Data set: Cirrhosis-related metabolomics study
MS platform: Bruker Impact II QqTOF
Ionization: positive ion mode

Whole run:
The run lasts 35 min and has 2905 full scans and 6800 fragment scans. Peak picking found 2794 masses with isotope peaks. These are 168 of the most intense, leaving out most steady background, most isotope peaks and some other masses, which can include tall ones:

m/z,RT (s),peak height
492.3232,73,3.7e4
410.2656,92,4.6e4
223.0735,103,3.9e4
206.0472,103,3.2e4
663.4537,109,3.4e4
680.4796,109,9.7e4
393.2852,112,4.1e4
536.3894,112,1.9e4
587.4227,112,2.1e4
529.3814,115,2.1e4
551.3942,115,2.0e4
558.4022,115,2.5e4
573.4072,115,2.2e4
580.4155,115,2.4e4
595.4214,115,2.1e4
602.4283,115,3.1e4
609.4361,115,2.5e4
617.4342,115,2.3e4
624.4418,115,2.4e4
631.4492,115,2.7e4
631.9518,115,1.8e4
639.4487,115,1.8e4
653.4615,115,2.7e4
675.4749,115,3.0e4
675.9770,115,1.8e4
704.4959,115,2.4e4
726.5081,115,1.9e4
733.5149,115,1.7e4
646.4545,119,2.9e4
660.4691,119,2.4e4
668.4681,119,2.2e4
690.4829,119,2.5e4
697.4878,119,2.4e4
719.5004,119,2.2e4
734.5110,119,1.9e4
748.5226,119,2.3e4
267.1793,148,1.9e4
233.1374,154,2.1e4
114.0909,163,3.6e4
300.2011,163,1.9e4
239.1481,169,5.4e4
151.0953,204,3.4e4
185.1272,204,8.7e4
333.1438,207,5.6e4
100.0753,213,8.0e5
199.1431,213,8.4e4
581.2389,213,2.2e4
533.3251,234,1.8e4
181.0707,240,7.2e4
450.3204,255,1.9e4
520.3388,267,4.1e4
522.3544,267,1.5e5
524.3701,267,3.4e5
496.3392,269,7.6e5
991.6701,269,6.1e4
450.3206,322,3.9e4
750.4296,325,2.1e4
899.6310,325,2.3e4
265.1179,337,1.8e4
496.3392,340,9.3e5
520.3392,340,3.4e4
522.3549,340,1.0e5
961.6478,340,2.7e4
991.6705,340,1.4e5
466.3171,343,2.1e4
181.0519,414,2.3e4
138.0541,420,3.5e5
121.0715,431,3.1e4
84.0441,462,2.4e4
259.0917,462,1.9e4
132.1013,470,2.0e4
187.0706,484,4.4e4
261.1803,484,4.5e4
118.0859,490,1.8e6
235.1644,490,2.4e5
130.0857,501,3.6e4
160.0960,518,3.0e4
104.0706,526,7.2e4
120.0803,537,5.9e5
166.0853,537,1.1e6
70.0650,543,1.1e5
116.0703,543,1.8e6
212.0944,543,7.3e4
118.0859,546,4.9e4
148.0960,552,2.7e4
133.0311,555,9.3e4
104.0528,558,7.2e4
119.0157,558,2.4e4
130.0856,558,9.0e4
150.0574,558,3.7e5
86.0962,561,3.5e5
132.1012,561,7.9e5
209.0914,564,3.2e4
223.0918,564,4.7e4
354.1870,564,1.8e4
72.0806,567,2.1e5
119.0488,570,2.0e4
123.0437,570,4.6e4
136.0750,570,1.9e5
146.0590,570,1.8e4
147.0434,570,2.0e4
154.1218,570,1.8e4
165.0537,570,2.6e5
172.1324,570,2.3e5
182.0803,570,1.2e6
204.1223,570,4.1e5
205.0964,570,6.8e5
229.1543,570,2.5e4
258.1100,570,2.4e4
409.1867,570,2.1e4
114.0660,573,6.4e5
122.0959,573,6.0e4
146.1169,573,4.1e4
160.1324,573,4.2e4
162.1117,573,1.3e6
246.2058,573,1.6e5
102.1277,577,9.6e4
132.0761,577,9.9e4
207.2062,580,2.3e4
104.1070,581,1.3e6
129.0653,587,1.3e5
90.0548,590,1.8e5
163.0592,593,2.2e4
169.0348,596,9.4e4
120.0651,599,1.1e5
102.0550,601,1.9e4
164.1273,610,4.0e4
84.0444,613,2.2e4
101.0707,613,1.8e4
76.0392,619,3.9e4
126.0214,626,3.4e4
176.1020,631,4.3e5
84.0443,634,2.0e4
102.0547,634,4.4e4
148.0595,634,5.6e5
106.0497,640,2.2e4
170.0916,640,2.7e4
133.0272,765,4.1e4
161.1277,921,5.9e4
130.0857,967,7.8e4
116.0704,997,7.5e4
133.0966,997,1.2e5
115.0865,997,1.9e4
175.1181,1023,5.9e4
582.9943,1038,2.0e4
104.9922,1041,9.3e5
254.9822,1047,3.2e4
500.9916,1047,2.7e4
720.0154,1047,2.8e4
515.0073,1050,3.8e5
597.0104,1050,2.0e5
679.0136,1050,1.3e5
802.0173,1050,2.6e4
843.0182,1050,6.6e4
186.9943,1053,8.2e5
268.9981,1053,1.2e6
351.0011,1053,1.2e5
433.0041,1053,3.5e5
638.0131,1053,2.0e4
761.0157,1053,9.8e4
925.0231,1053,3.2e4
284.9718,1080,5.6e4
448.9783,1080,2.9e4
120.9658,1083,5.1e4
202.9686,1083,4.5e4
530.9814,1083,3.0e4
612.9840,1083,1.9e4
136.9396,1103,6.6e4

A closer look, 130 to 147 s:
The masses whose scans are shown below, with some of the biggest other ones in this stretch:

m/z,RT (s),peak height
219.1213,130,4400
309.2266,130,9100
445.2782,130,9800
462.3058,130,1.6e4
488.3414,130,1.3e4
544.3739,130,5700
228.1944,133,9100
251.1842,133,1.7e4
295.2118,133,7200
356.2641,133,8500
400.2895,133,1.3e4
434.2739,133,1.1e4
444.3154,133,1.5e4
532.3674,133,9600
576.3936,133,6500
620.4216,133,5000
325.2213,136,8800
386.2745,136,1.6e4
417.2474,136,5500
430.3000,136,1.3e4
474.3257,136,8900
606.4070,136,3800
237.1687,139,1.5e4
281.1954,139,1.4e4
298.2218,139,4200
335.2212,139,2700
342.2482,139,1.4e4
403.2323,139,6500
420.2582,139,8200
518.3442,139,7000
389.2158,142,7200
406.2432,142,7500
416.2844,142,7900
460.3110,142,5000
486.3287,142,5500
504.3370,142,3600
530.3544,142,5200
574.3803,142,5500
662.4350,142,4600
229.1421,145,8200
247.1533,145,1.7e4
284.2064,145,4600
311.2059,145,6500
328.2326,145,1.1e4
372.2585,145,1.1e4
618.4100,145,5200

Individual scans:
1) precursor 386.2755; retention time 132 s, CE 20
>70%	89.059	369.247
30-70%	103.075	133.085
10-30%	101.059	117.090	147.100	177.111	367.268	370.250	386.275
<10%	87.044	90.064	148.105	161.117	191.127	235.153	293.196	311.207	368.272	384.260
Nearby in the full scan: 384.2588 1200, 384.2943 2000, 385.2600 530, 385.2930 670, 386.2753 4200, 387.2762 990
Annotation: C17H40NO8+; most likely C17H36O8 as [M+NH4]+. No structure assigned. Class: Organooxygen compounds.
Assigned peaks: m/z 87.044 C4H7O2+; m/z 89.059 C4H9O2+; m/z 101.059 C5H9O2+; m/z 103.075 C5H11O2+; m/z 117.090 C6H13O2+; m/z 133.085 C6H13O3+; m/z 147.100 C7H15O3+; m/z 161.117 C8H17O3+; m/z 177.111 C8H17O4+; m/z 191.127 C9H19O4+; m/z 293.196 C14H29O6+; m/z 311.207 C14H31O7+; m/z 369.247 C17H37O8+; m/z 386.275 C17H40NO8+ (precursor)

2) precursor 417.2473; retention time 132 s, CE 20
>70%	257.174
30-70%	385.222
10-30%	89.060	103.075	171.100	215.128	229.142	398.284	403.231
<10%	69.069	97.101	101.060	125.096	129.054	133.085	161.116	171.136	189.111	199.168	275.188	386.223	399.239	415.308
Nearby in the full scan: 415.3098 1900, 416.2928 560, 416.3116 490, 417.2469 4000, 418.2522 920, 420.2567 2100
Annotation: The ion is C21H37O8+. Another ion of the same compound would help confirm this.
Assigned peaks: m/z 69.069 C5H9+; m/z 89.060 C4H9O2+; m/z 97.101 C7H13+; m/z 101.060 C5H9O2+; m/z 103.075 C5H11O2+; m/z 125.096 C8H13O+; m/z 129.054 C6H9O3+; m/z 133.085 C6H13O3+; m/z 161.116 C8H17O3+; m/z 171.100 C9H15O3+; m/z 171.136 C10H19O2+; m/z 189.111 C9H17O4+; m/z 199.168 C12H23O2+; m/z 215.128 C11H19O4+; m/z 229.142 C12H21O4+; m/z 257.174 C14H25O4+; m/z 275.188 C14H27O5+; m/z 385.222 C20H33O7+; m/z 399.239 C21H35O7+; m/z 403.231 C20H35O8+

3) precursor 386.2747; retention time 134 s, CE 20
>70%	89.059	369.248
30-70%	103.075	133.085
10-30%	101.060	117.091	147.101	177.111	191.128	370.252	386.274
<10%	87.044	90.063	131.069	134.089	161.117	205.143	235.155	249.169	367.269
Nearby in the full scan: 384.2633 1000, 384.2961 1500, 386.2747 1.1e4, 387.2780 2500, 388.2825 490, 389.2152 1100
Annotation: C17H40NO8+; most likely C17H36O8 as [M+NH4]+. No structure assigned. Class: Organooxygen compounds.
Assigned peaks: m/z 87.044 C4H7O2+; m/z 89.059 C4H9O2+; m/z 101.060 C5H9O2+; m/z 103.075 C5H11O2+; m/z 117.091 C6H13O2+; m/z 133.085 C6H13O3+; m/z 147.101 C7H15O3+; m/z 161.117 C8H17O3+; m/z 177.111 C8H17O4+; m/z 191.128 C9H19O4+; m/z 205.143 C10H21O4+; m/z 369.248 C17H37O8+; m/z 386.274 C17H40NO8+ (precursor)

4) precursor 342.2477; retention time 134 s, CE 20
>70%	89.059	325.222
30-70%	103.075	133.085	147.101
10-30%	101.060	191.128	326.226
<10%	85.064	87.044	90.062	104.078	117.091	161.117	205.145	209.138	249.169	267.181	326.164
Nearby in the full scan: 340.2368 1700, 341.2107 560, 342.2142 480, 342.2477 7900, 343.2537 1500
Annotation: C15H36NO7+; most likely C15H32O7 as [M+NH4]+. No structure assigned. Class: Organooxygen compounds.
Assigned peaks: m/z 85.064 C5H9O+; m/z 87.044 C4H7O2+; m/z 89.059 C4H9O2+; m/z 101.060 C5H9O2+; m/z 103.075 C5H11O2+; m/z 133.085 C6H13O3+; m/z 147.101 C7H15O3+; m/z 161.117 C8H17O3+; m/z 209.138 C9H21O5+; m/z 249.169 C12H25O5+; m/z 267.181 C12H27O6+; m/z 325.222 C15H33O7+

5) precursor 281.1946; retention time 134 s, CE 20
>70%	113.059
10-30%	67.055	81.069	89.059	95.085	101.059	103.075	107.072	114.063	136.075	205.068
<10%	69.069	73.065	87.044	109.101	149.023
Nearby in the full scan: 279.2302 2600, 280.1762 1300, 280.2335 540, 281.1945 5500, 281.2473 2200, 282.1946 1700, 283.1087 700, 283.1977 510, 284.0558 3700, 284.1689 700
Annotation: C13H29O6+; most likely C13H28O6 as [M+H]+. No structure assigned. Another ion of the same compound would help confirm this.
Assigned peaks: m/z 67.055 C5H7+; m/z 69.069 C5H9+; m/z 73.065 C4H9O+; m/z 81.069 C6H9+; m/z 87.044 C4H7O2+; m/z 89.059 C4H9O2+; m/z 95.085 C7H11+; m/z 101.059 C5H9O2+; m/z 103.075 C5H11O2+; m/z 109.101 C8H13+; m/z 113.059 C6H9O2+

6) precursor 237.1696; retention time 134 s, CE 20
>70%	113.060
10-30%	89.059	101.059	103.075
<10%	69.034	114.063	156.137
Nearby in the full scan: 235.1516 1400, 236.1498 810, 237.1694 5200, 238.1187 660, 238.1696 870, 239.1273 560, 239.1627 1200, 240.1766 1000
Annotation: Best ion formula, uncertain: C11H25O5+.
Assigned peaks: m/z 69.034 C4H5O+; m/z 89.059 C4H9O2+; m/z 101.059 C5H9O2+; m/z 103.075 C5H11O2+; m/z 113.060 C6H9O2+

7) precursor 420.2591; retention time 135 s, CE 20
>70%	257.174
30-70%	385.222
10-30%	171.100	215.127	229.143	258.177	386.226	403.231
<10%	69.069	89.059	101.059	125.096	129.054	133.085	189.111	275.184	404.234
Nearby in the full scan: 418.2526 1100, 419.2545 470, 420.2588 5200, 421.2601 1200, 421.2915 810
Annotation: C20H38NO8+; most likely C20H34O8 as [M+NH4]+. No structure assigned.
Assigned peaks: m/z 69.069 C5H9+; m/z 89.059 C4H9O2+; m/z 125.096 C8H13O+; m/z 129.054 C6H9O3+; m/z 171.100 C9H15O3+; m/z 189.111 C9H17O4+; m/z 215.127 C11H19O4+; m/z 229.143 C12H21O4+; m/z 257.174 C14H25O4+; m/z 275.184 C14H27O5+; m/z 385.222 C20H33O7+; m/z 403.231 C20H35O8+
Ranked candidates for C20H34O8 [M+NH4]+: CC(C)(COC(=O)CCCCCCCC(=O)O)COC(=O)CCCCC(=O)O (in silico) (0.21); none of these (0.79)

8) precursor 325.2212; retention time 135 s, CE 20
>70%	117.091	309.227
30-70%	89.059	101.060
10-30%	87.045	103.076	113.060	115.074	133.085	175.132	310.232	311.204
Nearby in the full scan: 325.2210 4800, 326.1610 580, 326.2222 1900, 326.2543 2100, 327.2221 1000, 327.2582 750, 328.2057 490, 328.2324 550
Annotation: Elutes with scan 4, and together they fit one molecule, C15H32O7, as [M+NH4]+ there and [M+H]+ here. So this ion is probably C15H33O7+.
Assigned peaks: m/z 87.045 C4H7O2+; m/z 89.059 C4H9O2+; m/z 101.060 C5H9O2+; m/z 103.076 C5H11O2+; m/z 113.060 C6H9O2+; m/z 115.074 C6H11O2+; m/z 117.091 C6H13O2+; m/z 133.085 C6H13O3+; m/z 175.132 C9H19O3+; m/z 311.204 C14H31O7+

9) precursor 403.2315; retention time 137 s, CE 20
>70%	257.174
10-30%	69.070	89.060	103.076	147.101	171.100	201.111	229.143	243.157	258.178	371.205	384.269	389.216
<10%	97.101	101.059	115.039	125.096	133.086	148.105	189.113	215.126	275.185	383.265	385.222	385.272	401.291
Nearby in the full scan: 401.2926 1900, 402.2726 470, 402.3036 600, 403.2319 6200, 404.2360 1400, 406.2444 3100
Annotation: Elutes with scan 7, and the two masses fit one molecule, C20H34O8, as [M+NH4]+ there and [M+H]+ here. So this ion is probably C20H35O8+.
Assigned peaks: m/z 69.070 C5H9+; m/z 89.060 C4H9O2+; m/z 97.101 C7H13+; m/z 101.059 C5H9O2+; m/z 103.076 C5H11O2+; m/z 115.039 C5H7O3+; m/z 125.096 C8H13O+; m/z 133.086 C6H13O3+; m/z 147.101 C7H15O3+; m/z 171.100 C9H15O3+; m/z 189.113 C9H17O4+; m/z 201.111 C10H17O4+; m/z 215.126 C11H19O4+; m/z 229.143 C12H21O4+; m/z 243.157 C13H23O4+; m/z 257.174 C14H25O4+; m/z 275.185 C14H27O5+; m/z 371.205 C19H31O7+; m/z 385.222 C20H33O7+; m/z 389.216 C19H33O8+
Ranked candidates for C20H34O8 [M+H]+: CC(C)(COC(=O)CCCCCCCC(=O)O)COC(=O)CCCCC(=O)O (in silico) (0.12); none of these (0.88)

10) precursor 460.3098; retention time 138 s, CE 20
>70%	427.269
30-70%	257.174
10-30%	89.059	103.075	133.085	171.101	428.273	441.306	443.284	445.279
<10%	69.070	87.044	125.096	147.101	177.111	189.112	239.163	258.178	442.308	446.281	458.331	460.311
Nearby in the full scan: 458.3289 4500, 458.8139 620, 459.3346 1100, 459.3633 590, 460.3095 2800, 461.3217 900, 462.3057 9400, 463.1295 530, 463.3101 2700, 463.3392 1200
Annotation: Best ion formula, uncertain: C20H46NO10+. Some main peaks are unassigned, so the spectrum may be mixed.

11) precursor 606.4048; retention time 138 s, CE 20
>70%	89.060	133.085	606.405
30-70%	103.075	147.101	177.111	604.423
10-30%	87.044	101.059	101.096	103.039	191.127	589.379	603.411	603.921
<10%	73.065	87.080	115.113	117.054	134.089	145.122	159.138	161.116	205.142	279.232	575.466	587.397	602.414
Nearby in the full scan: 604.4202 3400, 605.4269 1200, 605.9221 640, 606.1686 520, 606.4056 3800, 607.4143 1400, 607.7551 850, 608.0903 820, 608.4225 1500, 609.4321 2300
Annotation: Best ion formula, uncertain: C27H60NO13+.
Assigned peaks: m/z 73.065 C4H9O+; m/z 87.044 C4H7O2+; m/z 87.080 C5H11O+; m/z 89.060 C4H9O2+; m/z 101.059 C5H9O2+; m/z 101.096 C6H13O+; m/z 103.039 C4H7O3+; m/z 103.075 C5H11O2+; m/z 115.113 C7H15O+; m/z 117.054 C5H9O3+; m/z 133.085 C6H13O3+; m/z 145.122 C8H17O2+; m/z 147.101 C7H15O3+; m/z 159.138 C9H19O2+; m/z 161.116 C8H17O3+; m/z 177.111 C8H17O4+; m/z 191.127 C9H19O4+; m/z 205.142 C10H21O4+; m/z 279.232 C18H31O2+; m/z 589.379 C27H57O13+; m/z 606.405 C27H60NO13+ (precursor)
Ranked candidates for C27H56O13 [M+NH4]+: CCOCCOCCOCCOCCOCCOCCOCCOCCOCCOCCOCCOCCOC (0.40); CCCOCCOCCOCCOCCOCCOCCOCCOCCOCCOCCOCCOCCO (0.06); none of these (0.54)

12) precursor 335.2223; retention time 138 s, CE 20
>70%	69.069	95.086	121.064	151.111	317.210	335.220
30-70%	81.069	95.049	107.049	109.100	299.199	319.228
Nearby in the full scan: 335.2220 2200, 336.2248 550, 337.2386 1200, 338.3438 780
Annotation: The ion is C20H31O4+.
Assigned peaks: m/z 69.069 C5H9+; m/z 81.069 C6H9+; m/z 95.049 C6H7O+; m/z 95.086 C7H11+; m/z 107.049 C7H7O+; m/z 109.100 C8H13+; m/z 121.064 C8H9O+; m/z 151.111 C10H15O+; m/z 299.199 C20H27O2+; m/z 317.210 C20H29O3+; m/z 335.220 C20H31O4+ (precursor)
Ranked candidates: CC1(C)CCCC2(C)C1C(=O)CC(C)(O)C2(O)CCc1ccoc1 as [M+H]+ (0.24); Prostaglandin H2, CCCCCC(O)C=CC1C2CC(OO2)C1CC=CCCCC(=O)O as [M+H-H2O]+ (0.08); none of these (0.68)

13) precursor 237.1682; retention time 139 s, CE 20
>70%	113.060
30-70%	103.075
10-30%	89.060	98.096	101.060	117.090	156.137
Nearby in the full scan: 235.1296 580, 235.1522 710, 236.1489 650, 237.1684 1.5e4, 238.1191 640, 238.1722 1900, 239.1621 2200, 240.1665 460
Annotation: Best ion formula, uncertain: C11H25O5+.
Assigned peaks: m/z 89.060 C4H9O2+; m/z 101.060 C5H9O2+; m/z 103.075 C5H11O2+; m/z 113.060 C6H9O2+; m/z 117.090 C6H13O2+

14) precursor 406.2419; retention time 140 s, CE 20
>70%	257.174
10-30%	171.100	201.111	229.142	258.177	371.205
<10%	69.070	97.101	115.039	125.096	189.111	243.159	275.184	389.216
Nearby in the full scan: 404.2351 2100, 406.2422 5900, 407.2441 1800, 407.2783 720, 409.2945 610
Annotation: Best ion formula, uncertain: C19H36NO8+.
Assigned peaks: m/z 69.070 C5H9+; m/z 115.039 C5H7O3+; m/z 125.096 C8H13O+; m/z 171.100 C9H15O3+; m/z 189.111 C9H17O4+; m/z 201.111 C10H17O4+; m/z 229.142 C12H21O4+; m/z 243.159 C13H23O4+; m/z 257.174 C14H25O4+; m/z 275.184 C14H27O5+; m/z 371.205 C19H31O7+; m/z 389.216 C19H33O8+
Ranked candidates for C19H32O8 [M+NH4]+: CC(C)(COC(=O)CCCCCCCC(=O)O)COC(=O)CCCC(=O)O (in silico) (0.20); none of these (0.80)

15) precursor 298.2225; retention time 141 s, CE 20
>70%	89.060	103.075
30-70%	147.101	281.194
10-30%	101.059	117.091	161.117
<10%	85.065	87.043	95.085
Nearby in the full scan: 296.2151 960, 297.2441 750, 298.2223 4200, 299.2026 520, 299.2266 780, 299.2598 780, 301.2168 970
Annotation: Elutes with scan 5, and together they fit one molecule, C13H28O6, as [M+H]+ there and [M+NH4]+ here. That would make the ion C13H32NO6+.
Assigned peaks: m/z 85.065 C5H9O+; m/z 87.043 C4H7O2+; m/z 89.060 C4H9O2+; m/z 95.085 C7H11+; m/z 101.059 C5H9O2+; m/z 103.075 C5H11O2+; m/z 117.091 C6H13O2+; m/z 147.101 C7H15O3+; m/z 161.117 C8H17O3+; m/z 281.194 C13H29O6+
Ranked candidates for C13H28O6 [M+NH4]+: OCCCOCCCOCCCOCCOCCO (in silico) (0.09); OCCCOCC(COCCCO)COCCCO (0.03); COCCOCCCOCCOCCOCCOC (in silico) (0.03); OCCCOCCCOCCOCCOCCCO (in silico) (0.03); none of these (0.82)

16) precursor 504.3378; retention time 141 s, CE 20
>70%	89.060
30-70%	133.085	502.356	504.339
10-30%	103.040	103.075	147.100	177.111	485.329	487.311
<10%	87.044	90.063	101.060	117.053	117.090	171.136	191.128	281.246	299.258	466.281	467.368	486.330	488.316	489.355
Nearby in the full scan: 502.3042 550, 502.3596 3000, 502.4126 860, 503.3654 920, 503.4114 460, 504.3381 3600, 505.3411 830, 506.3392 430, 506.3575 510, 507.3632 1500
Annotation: Best ion formula, uncertain: C22H50NO11+. This spectrum alone may not be enough to confirm it.
Assigned peaks: m/z 87.044 C4H7O2+; m/z 89.060 C4H9O2+; m/z 101.060 C5H9O2+; m/z 103.040 C4H7O3+; m/z 103.075 C5H11O2+; m/z 117.053 C5H9O3+; m/z 117.090 C6H13O2+; m/z 133.085 C6H13O3+; m/z 147.100 C7H15O3+; m/z 171.136 C10H19O2+; m/z 177.111 C8H17O4+; m/z 191.128 C9H19O4+; m/z 487.311 C22H47O11+; m/z 504.339 C22H50NO11+ (precursor)

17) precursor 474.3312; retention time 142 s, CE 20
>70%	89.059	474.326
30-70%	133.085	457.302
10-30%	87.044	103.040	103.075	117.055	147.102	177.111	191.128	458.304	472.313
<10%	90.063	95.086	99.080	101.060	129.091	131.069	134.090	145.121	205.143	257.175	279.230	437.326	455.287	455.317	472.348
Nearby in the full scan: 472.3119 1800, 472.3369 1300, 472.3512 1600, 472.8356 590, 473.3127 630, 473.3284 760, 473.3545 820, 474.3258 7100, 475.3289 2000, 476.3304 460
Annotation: C21H48NO10+; most likely C21H44O10 as [M+NH4]+. No structure assigned. Class: Organooxygen compounds.
Assigned peaks: m/z 87.044 C4H7O2+; m/z 89.059 C4H9O2+; m/z 95.086 C7H11+; m/z 99.080 C6H11O+; m/z 101.060 C5H9O2+; m/z 103.040 C4H7O3+; m/z 103.075 C5H11O2+; m/z 117.055 C5H9O3+; m/z 129.091 C7H13O2+; m/z 131.069 C6H11O3+; m/z 133.085 C6H13O3+; m/z 145.121 C8H17O2+; m/z 147.102 C7H15O3+; m/z 177.111 C8H17O4+; m/z 191.128 C9H19O4+; m/z 205.143 C10H21O4+; m/z 257.175 C14H25O4+; m/z 279.230 C18H31O2+; m/z 457.302 C21H45O10+; m/z 474.326 C21H48NO10+ (precursor)

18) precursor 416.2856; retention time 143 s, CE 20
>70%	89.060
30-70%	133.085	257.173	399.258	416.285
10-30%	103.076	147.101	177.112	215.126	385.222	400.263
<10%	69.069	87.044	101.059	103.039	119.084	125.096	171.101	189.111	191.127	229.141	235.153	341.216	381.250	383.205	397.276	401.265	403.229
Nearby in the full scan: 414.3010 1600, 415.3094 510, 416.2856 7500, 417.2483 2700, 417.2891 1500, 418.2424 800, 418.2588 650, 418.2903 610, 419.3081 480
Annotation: C18H42NO9+; most likely C18H38O9 as [M+NH4]+. No structure assigned. Class: Organooxygen compounds. A better scan would help confirm this.
Assigned peaks: m/z 69.069 C5H9+; m/z 87.044 C4H7O2+; m/z 89.060 C4H9O2+; m/z 101.059 C5H9O2+; m/z 103.039 C4H7O3+; m/z 103.076 C5H11O2+; m/z 119.084 C9H11+; m/z 125.096 C8H13O+; m/z 133.085 C6H13O3+; m/z 147.101 C7H15O3+; m/z 171.101 C9H15O3+; m/z 177.112 C8H17O4+; m/z 189.111 C9H17O4+; m/z 191.127 C9H19O4+; m/z 215.126 C11H19O4+; m/z 341.216 C15H33O8+; m/z 381.250 C18H37O8+; m/z 399.258 C18H39O9+; m/z 416.285 C18H42NO9+ (precursor)
Ranked candidates for C18H38O9 [M+NH4]+: CC(O)COC(C)COCCOCCOCCOCCOCCOCCO (in silico) (0.12); COCCOCCOCCOCCOCCOCCOCCOCCCO (0.05); COCCOCCOCCOCCOCCOCCOCCOCCOC (0.04); none of these (0.79)

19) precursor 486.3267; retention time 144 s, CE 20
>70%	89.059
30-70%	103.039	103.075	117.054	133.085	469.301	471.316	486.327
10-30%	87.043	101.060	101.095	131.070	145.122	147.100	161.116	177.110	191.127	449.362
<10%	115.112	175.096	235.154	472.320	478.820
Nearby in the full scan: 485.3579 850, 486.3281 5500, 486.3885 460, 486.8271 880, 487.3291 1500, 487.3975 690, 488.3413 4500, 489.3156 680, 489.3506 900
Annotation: Best ion formula, uncertain: C22H48NO10+. This spectrum alone may not be enough to confirm it.
Assigned peaks: m/z 87.043 C4H7O2+; m/z 89.059 C4H9O2+; m/z 101.060 C5H9O2+; m/z 101.095 C6H13O+; m/z 103.039 C4H7O3+; m/z 103.075 C5H11O2+; m/z 115.112 C7H15O+; m/z 117.054 C5H9O3+; m/z 131.070 C6H11O3+; m/z 133.085 C6H13O3+; m/z 145.122 C8H17O2+; m/z 147.100 C7H15O3+; m/z 161.116 C8H17O3+; m/z 175.096 C8H15O4+; m/z 177.110 C8H17O4+; m/z 191.127 C9H19O4+; m/z 235.154 C11H23O5+; m/z 469.301 C22H45O10+; m/z 486.327 C22H48NO10+ (precursor)

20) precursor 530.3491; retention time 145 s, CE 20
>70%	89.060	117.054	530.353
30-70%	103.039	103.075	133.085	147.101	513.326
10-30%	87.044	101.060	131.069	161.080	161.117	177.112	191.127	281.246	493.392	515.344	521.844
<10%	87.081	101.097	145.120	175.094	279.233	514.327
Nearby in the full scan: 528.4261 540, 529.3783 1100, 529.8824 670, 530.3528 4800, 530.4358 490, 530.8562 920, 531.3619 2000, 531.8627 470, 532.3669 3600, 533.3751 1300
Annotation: C24H52NO11+; most likely C24H48O11 as [M+NH4]+. No structure assigned.
Assigned peaks: m/z 87.044 C4H7O2+; m/z 87.081 C5H11O+; m/z 89.060 C4H9O2+; m/z 101.060 C5H9O2+; m/z 101.097 C6H13O+; m/z 103.039 C4H7O3+; m/z 103.075 C5H11O2+; m/z 117.054 C5H9O3+; m/z 131.069 C6H11O3+; m/z 133.085 C6H13O3+; m/z 145.120 C8H17O2+; m/z 147.101 C7H15O3+; m/z 161.080 C7H13O4+; m/z 161.117 C8H17O3+; m/z 175.094 C8H15O4+; m/z 177.112 C8H17O4+; m/z 191.127 C9H19O4+; m/z 279.233 C18H31O2+; m/z 281.246 C18H33O2+; m/z 513.326 C24H49O11+; m/z 530.353 C24H52NO11+ (precursor)
Ranked candidates for C24H48O11 [M+NH4]+: CCCCOCCOCCOCCOCCOCCOCCOCCOCCOCCC(=O)OC (0.16); COCCOCCOCCOCCOCCOCCOCCOCCOCCC(=O)OC(C)(C)C (0.07); none of these (0.77)

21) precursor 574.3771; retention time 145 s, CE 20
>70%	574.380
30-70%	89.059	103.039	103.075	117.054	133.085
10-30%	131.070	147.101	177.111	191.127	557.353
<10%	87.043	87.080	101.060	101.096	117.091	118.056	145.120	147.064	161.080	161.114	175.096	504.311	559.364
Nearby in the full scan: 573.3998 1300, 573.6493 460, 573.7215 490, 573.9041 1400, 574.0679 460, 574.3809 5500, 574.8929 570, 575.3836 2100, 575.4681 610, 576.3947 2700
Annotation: C26H56NO12+; most likely C26H52O12 as [M+NH4]+. No structure assigned. A better scan would help confirm this.
Assigned peaks: m/z 87.043 C4H7O2+; m/z 87.080 C5H11O+; m/z 89.059 C4H9O2+; m/z 101.060 C5H9O2+; m/z 101.096 C6H13O+; m/z 103.039 C4H7O3+; m/z 103.075 C5H11O2+; m/z 117.054 C5H9O3+; m/z 117.091 C6H13O2+; m/z 131.070 C6H11O3+; m/z 133.085 C6H13O3+; m/z 145.120 C8H17O2+; m/z 147.064 C6H11O4+; m/z 147.101 C7H15O3+; m/z 161.080 C7H13O4+; m/z 175.096 C8H15O4+; m/z 177.111 C8H17O4+; m/z 191.127 C9H19O4+; m/z 504.311 C25H46NO9+; m/z 557.353 C26H53O12+; m/z 574.380 C26H56NO12+ (precursor)
Ranked candidates for C26H52O12 [M+NH4]+: COCCOCCOCCOCCOCCOCCOCCOCCOCCOCCC(=O)OC(C)(C)C (0.06); CCOCCOCCOCCOCCOCCOCCOCCOCCOCCOCC(=O)OC(C)(C)C (0.04); CCCCOCCOCCOCCOCCOCCOCCOCCOCCOCCOCCC(=O)OC (0.03); none of these (0.87)

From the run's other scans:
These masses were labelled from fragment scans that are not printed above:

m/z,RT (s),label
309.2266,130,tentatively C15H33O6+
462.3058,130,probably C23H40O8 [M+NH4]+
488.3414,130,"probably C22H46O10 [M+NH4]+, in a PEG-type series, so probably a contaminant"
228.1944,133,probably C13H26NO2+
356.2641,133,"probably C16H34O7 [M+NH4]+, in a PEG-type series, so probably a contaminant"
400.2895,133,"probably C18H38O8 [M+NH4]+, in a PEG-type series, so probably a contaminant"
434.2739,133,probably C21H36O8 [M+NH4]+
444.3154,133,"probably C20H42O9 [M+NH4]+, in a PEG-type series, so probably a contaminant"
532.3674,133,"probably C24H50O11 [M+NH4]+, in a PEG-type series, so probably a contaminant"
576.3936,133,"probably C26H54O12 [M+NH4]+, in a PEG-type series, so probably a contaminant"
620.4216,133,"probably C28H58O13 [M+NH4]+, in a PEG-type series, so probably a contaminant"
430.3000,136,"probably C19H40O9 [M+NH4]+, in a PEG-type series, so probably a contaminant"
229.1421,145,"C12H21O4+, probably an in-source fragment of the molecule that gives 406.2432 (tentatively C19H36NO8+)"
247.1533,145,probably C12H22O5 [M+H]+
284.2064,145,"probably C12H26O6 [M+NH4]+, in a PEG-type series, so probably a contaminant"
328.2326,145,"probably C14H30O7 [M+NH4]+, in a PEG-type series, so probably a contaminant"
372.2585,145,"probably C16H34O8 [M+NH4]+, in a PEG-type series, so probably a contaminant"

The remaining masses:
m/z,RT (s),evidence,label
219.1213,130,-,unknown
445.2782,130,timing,probably [M+H]+ of the molecule that gives 462.3058 (C23H40O8)
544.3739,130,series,"likely an ethoxylated polymer, one of a series with steps of C2H4O"
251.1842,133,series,"likely an ethoxylated polymer, one of a series with steps of C2H4O"
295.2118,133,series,"likely an ethoxylated polymer, one of a series with steps of C2H4O"
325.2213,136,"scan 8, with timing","probably [M+H]+ of the molecule that gives 342.2482 (C15H32O7), in a PEG-type series, so probably a contaminant"
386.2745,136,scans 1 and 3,"probably C17H36O8 [M+NH4]+, in a PEG-type series, so probably a contaminant"
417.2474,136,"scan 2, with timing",probably [M+H]+ of the molecule that gives 434.2739 (C21H36O8)
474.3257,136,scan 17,"probably C21H44O10 [M+NH4]+, in a PEG-type series, so probably a contaminant"
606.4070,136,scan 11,tentatively C27H60NO13+
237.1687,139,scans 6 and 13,"tentatively C11H25O5+, in a PEG-type series, so probably a contaminant"
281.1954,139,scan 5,"probably C13H28O6 [M+H]+, in a PEG-type series, so probably a contaminant"
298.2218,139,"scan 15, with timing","probably [M+NH4]+ of the molecule that gives 281.1954 (C13H28O6), in a PEG-type series, so probably a contaminant"
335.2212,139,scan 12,C20H31O4+
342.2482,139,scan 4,"probably C15H32O7 [M+NH4]+, in a PEG-type series, so probably a contaminant"
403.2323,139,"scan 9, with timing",probably [M+H]+ of the molecule that gives 420.2582 (C20H34O8)
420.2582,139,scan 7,probably C20H34O8 [M+NH4]+
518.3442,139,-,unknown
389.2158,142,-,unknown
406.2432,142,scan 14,tentatively C19H36NO8+
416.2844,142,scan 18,"probably C18H38O9 [M+NH4]+, in a PEG-type series, so probably a contaminant"
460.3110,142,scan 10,"tentatively C20H46NO10+ (the spectrum may be mixed), in a PEG-type series, so probably a contaminant"
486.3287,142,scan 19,"tentatively C22H48NO10+, in a PEG-type series, so probably a contaminant"
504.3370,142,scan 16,"tentatively C22H50NO11+, in a PEG-type series, so probably a contaminant"
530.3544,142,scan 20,"probably C24H48O11 [M+NH4]+, in a PEG-type series, so probably a contaminant"
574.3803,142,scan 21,"probably C26H52O12 [M+NH4]+, in a PEG-type series, so probably a contaminant"
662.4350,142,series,"likely an ethoxylated polymer, one of a series with steps of C2H4O"
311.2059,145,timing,"probably [M+H]+ of the molecule that gives 328.2326 (C14H30O7), in a PEG-type series, so probably a contaminant"
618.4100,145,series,"likely an ethoxylated polymer, one of a series with steps of C2H4O"

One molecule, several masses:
- At 130 s, 2 masses probably come from one molecule, C23H40O8: 462.3058 [M+NH4]+ and 445.2782 [M+H]+.
- At 133 s, 2 masses probably come from one molecule, C21H36O8: 434.2739 [M+NH4]+ and 417.2474 [M+H]+.
- At 139 s, 2 masses probably come from one molecule, C13H28O6, in a PEG-type series, so probably a contaminant: 281.1954 [M+H]+ and 298.2218 [M+NH4]+.
- At 139 s, 2 masses probably come from one molecule, C15H32O7, in a PEG-type series, so probably a contaminant: 342.2482 [M+NH4]+ and 325.2213 [M+H]+.
- At 139 s, 2 masses probably come from one molecule, C20H34O8: 420.2582 [M+NH4]+ and 403.2323 [M+H]+.
- At 145 s, 2 masses probably come from one molecule, C14H30O7, in a PEG-type series, so probably a contaminant: 328.2326 [M+NH4]+ and 311.2059 [M+H]+.